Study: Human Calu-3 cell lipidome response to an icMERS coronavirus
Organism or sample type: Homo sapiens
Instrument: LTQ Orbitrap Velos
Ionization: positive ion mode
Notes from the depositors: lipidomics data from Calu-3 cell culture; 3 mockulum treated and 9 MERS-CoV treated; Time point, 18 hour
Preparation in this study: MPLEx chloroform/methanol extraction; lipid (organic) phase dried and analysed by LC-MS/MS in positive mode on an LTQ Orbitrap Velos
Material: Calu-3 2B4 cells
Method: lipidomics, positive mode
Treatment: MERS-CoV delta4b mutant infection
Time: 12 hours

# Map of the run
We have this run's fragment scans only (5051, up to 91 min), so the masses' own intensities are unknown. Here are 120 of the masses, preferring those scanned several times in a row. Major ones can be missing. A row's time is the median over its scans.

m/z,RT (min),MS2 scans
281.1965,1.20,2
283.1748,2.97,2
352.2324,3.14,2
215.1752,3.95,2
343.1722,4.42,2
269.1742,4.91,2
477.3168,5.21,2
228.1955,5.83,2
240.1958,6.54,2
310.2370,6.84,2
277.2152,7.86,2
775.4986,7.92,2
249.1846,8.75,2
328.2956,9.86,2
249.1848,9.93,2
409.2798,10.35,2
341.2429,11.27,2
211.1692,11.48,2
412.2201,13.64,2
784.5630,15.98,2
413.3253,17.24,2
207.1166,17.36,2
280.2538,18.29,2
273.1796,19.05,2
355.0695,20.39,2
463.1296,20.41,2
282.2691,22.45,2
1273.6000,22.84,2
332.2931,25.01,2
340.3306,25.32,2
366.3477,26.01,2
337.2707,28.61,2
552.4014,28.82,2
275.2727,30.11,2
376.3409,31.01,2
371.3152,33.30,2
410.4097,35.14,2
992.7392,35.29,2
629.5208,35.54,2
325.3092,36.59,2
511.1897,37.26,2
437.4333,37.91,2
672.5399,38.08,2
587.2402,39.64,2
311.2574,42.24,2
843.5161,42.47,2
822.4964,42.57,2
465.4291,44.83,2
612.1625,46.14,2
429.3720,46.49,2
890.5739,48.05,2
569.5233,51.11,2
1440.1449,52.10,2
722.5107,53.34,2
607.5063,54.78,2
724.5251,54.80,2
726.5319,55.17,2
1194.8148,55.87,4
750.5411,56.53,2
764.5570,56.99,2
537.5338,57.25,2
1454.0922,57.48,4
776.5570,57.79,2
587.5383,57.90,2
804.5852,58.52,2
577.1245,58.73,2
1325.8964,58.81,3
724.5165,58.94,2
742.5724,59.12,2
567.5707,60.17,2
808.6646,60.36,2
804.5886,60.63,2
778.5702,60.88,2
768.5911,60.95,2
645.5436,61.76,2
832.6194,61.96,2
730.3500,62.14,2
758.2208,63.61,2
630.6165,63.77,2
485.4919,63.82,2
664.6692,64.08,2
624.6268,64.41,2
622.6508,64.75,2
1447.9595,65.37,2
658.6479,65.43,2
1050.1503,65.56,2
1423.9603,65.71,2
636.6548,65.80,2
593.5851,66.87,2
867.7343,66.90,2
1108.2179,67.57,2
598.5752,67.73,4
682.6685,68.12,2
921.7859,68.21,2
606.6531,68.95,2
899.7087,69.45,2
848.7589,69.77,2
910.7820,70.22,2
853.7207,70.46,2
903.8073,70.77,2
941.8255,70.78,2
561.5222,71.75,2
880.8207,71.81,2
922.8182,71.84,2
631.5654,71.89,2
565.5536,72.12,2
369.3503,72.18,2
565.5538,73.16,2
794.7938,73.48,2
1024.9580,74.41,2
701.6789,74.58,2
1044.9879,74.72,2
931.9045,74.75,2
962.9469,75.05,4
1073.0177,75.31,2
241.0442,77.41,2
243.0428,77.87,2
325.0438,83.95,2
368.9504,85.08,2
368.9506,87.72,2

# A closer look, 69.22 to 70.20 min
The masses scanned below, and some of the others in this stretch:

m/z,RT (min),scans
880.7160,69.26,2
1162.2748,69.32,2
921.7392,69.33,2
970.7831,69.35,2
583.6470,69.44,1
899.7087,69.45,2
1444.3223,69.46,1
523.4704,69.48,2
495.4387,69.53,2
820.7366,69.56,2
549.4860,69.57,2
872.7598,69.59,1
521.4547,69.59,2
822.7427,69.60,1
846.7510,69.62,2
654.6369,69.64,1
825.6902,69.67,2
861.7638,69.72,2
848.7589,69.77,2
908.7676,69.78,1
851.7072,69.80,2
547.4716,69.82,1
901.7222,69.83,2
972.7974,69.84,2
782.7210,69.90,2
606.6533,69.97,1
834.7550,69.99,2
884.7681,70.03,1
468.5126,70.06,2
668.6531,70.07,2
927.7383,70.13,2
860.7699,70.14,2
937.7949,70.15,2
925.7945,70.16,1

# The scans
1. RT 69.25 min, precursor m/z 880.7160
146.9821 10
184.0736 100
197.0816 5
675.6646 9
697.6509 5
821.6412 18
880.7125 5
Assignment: Best ion formula, uncertain: C50H100NNaO7P+. Likely class: Glycerophospholipids.
Fragment ions:
880.7125 C50H100NNaO7P+ (precursor)
821.6412 C47H91NaO7P+ loss of C3H9N
197.0816 C10H13O4+
146.9821 C2H5NaO4P+

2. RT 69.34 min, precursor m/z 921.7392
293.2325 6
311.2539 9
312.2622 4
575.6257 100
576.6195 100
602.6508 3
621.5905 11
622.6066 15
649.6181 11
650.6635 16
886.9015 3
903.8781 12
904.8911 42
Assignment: Best ion formula, uncertain: C54H102N2O7P+. This ion alone may not settle the call.
Fragment ions:
650.6635 C46H84N+
575.6257 C39H79N2+

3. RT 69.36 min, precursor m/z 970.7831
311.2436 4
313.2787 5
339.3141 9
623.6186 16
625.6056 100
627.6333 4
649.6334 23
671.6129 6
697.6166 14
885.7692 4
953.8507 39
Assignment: Best ion formula, uncertain: C63H104NO6+.

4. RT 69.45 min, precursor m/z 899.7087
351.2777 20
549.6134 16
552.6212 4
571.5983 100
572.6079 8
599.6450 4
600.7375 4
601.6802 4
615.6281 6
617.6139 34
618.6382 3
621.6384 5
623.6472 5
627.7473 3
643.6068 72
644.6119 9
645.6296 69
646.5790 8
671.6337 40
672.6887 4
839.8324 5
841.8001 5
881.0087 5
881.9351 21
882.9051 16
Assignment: Composition C57H96NaO6+; not identified further. This scan alone may not settle the call.

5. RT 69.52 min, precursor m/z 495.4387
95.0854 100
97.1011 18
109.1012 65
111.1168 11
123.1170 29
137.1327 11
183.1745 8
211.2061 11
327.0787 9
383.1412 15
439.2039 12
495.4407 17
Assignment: Best ion formula, uncertain: C31H59O4+.
Fragment ions:
495.4407 C31H59O4+ (precursor)
211.2061 C14H27O+
183.1745 C12H23O+
137.1327 C10H17+
123.1170 C9H15+
111.1168 C8H15+
109.1012 C8H13+
97.1011 C7H13+
95.0854 C7H11+

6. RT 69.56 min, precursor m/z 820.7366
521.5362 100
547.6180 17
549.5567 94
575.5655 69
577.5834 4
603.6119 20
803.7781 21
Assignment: Composition C51H98NO6+; not identified further. This scan alone may not settle the call.

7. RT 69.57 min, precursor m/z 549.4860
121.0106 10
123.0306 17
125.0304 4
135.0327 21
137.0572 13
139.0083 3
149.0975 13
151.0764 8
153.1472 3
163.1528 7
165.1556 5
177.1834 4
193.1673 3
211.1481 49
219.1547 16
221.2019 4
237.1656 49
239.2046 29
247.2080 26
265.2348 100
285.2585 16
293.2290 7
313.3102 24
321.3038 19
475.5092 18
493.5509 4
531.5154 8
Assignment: Composition C35H65O4+; not identified further. This scan alone may not settle the call.

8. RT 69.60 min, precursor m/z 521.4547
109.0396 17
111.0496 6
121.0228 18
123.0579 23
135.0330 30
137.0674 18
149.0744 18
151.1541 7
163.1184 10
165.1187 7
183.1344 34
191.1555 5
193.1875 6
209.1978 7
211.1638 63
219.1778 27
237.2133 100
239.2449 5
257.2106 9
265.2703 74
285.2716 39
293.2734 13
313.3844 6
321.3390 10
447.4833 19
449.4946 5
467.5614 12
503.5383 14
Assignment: Composition C33H61O4+; not identified further. This scan alone may not settle the call. Some main peaks are unassigned, so the spectrum may be mixed.

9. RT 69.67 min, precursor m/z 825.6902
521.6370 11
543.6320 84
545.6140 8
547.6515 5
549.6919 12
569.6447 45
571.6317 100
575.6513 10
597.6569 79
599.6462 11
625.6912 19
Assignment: Best ion formula, uncertain: C51H94NaO6+. This scan alone may not settle the call.

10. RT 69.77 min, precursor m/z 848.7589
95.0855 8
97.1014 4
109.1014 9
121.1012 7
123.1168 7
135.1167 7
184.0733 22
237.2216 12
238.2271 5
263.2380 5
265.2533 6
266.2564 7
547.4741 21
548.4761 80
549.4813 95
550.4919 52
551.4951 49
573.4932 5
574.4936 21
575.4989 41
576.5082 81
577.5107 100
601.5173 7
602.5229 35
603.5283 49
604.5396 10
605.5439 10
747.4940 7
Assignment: Composition C53H100NO6+; not identified further. What was isolated is the M+2 isotope of that ion.

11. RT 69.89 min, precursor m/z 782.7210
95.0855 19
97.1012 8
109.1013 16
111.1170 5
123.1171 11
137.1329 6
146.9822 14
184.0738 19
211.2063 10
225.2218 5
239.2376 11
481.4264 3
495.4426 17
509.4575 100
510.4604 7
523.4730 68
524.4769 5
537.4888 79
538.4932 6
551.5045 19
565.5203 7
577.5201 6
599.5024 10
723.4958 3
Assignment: Level 3: TG 45:0 | C48H92O6 | [M+NH4]+.
Fragment ions:
565.5203 C36H69O4+
551.5045 C35H67O4+
537.4888 C34H65O4+
523.4730 C33H63O4+
509.4575 C32H61O4+
495.4426 C31H59O4+
239.2376 C16H31O+
225.2218 C15H29O+
211.2063 C14H27O+
137.1329 C10H17+
123.1171 C9H15+
111.1170 C8H15+
109.1013 C8H13+
97.1012 C7H13+
95.0855 C7H11+

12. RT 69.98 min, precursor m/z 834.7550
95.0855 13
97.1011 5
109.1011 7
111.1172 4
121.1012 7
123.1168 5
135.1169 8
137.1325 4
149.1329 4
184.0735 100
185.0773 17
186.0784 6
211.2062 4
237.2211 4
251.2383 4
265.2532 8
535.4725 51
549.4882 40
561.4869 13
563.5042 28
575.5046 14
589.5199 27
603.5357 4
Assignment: triacylglycerol; TG 49:2; C52H96O6; [M+NH4]+. Only the total of carbons and double bonds is known.
Fragment ions:
603.5357 C39H71O4+
589.5199 C38H69O4+
575.5046 C37H67O4+
563.5042 C36H67O4+
561.4869 C36H65O4+
549.4882 C35H65O4+
535.4725 C34H63O4+
265.2532 C18H33O+
237.2211 C16H29O+
211.2062 C14H27O+
135.1169 C10H15+
123.1168 C9H15+
121.1012 C9H13+
111.1172 C8H15+
109.1011 C8H13+
97.1011 C7H13+
95.0855 C7H11+

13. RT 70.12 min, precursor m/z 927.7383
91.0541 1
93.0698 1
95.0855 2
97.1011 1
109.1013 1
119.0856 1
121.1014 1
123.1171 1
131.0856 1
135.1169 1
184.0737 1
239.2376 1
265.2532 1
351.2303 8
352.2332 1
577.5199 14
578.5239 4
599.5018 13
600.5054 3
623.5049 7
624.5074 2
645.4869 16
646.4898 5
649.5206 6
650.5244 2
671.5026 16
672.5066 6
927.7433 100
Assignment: Best ion formula, uncertain: C59H100NaO6+.
Fragment ions:
927.7433 C59H100NaO6+ (precursor)
671.5026 C43H68NaO4+
649.5206 C43H69O4+
623.5049 C41H67O4+
599.5018 C37H68NaO4+
351.2303 C22H32NaO2+
265.2532 C18H33O+
239.2376 C16H31O+
123.1171 C9H15+
121.1014 C9H13+
109.1013 C8H13+
97.1011 C7H13+
95.0855 C7H11+

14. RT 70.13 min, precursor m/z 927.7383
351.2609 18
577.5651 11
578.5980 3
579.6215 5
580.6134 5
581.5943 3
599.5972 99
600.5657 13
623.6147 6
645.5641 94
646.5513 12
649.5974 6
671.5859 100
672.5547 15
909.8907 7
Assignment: Composition C59H100NaO6+; not identified further. Likely class: Glycerolipids. This scan alone may not settle the call.
Fragment ions:
645.5641 C45H73O2+
623.6147 C44H79O+
600.5657 C44H72+•
599.5972 C38H79O4+

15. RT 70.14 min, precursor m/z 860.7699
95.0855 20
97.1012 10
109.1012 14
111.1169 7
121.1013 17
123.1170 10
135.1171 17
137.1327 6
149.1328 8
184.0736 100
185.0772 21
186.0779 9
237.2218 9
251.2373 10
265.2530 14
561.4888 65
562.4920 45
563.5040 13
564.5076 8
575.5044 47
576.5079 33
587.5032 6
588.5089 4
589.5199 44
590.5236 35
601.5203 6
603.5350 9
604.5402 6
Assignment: [M+NH4]+ of TG 51:3, C54H98O6 (rule-based lipid annotation).
Fragment ions:
603.5350 C39H71O4+
601.5203 C39H69O4+
589.5199 C38H69O4+
587.5032 C38H67O4+
575.5044 C37H67O4+
563.5040 C36H67O4+
561.4888 C36H65O4+
265.2530 C18H33O+
251.2373 C17H31O+
237.2218 C16H29O+
149.1328 C11H17+
137.1327 C10H17+
135.1171 C10H15+
123.1170 C9H15+
121.1013 C9H13+
111.1169 C8H15+
109.1012 C8H13+
97.1012 C7H13+
95.0855 C7H11+

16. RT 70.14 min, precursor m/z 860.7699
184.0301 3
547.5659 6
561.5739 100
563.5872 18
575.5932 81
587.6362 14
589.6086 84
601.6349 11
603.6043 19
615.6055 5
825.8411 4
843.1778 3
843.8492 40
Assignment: Best ion formula, uncertain: C54H102NO6+. This scan alone may not settle the call.

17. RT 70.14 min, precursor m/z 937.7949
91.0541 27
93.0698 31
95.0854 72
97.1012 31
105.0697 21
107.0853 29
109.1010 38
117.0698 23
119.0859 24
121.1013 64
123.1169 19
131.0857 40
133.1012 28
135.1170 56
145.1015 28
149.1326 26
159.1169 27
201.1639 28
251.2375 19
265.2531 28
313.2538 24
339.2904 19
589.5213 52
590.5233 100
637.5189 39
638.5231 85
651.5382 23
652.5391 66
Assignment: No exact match. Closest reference: TG 57:7 ([M+NH4]+ 936.8015), shifted by +0.9952 (+N -CH). That gives C59H101NO6 ([M+NH4]+). The link is tentative.
Fragment ions:
651.5382 C43H71O4+
637.5189 C42H69O4+
589.5213 C38H69O4+
339.2904 C21H39O3+
313.2538 C22H33O+
265.2531 C18H33O+
251.2375 C17H31O+
201.1639 C15H21+
159.1169 C12H15+
149.1326 C11H17+
145.1015 C11H13+
135.1170 C10H15+
133.1012 C10H13+
131.0857 C10H11+
123.1169 C9H15+
121.1013 C9H13+
119.0859 C9H11+
117.0698 C9H9+
109.1010 C8H13+
107.0853 C8H11+
105.0697 C8H9+
97.1012 C7H13+
95.0854 C7H11+
93.0698 C7H9+
91.0541 C7H7+

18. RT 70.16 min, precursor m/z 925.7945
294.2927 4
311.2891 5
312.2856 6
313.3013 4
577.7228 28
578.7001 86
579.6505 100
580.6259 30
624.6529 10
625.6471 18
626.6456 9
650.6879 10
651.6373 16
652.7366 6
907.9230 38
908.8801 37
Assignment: Best ion formula, uncertain: C58H105N2O6+. This ion alone may not settle the call.

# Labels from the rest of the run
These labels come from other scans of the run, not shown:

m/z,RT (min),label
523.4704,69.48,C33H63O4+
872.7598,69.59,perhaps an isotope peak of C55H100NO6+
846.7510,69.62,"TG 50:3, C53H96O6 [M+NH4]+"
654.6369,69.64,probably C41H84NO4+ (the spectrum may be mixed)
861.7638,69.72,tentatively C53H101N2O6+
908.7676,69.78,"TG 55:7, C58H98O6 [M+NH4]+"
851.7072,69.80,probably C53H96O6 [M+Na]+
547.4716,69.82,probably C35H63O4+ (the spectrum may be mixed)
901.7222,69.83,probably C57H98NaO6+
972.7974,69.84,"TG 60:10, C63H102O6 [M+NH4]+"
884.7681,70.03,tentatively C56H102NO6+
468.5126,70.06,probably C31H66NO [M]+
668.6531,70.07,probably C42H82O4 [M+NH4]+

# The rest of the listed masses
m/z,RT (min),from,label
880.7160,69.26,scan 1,tentatively C50H100NNaO7P+
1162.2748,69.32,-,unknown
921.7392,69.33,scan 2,tentatively C54H102N2O7P+
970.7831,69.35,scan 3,tentatively C63H104NO6+
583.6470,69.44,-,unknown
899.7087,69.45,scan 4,probably C57H96NaO6+
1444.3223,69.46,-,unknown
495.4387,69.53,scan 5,tentatively C31H59O4+
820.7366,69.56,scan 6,probably C51H98NO6+
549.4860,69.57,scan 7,probably C35H65O4+
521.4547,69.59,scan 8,probably C33H61O4+ (the spectrum may be mixed)
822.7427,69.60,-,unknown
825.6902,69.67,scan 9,tentatively C51H94NaO6+
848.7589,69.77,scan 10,perhaps an isotope peak of C53H100NO6+
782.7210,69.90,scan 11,"TG 45:0, C48H92O6 [M+NH4]+"
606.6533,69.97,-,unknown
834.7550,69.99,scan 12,"TG 49:2, C52H96O6 [M+NH4]+"
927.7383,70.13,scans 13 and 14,tentatively C59H100NaO6+
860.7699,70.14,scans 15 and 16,"TG 51:3, C54H98O6 [M+NH4]+"
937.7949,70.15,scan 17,probably C59H101NO6 [M+NH4]+
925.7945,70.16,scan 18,tentatively C58H105N2O6+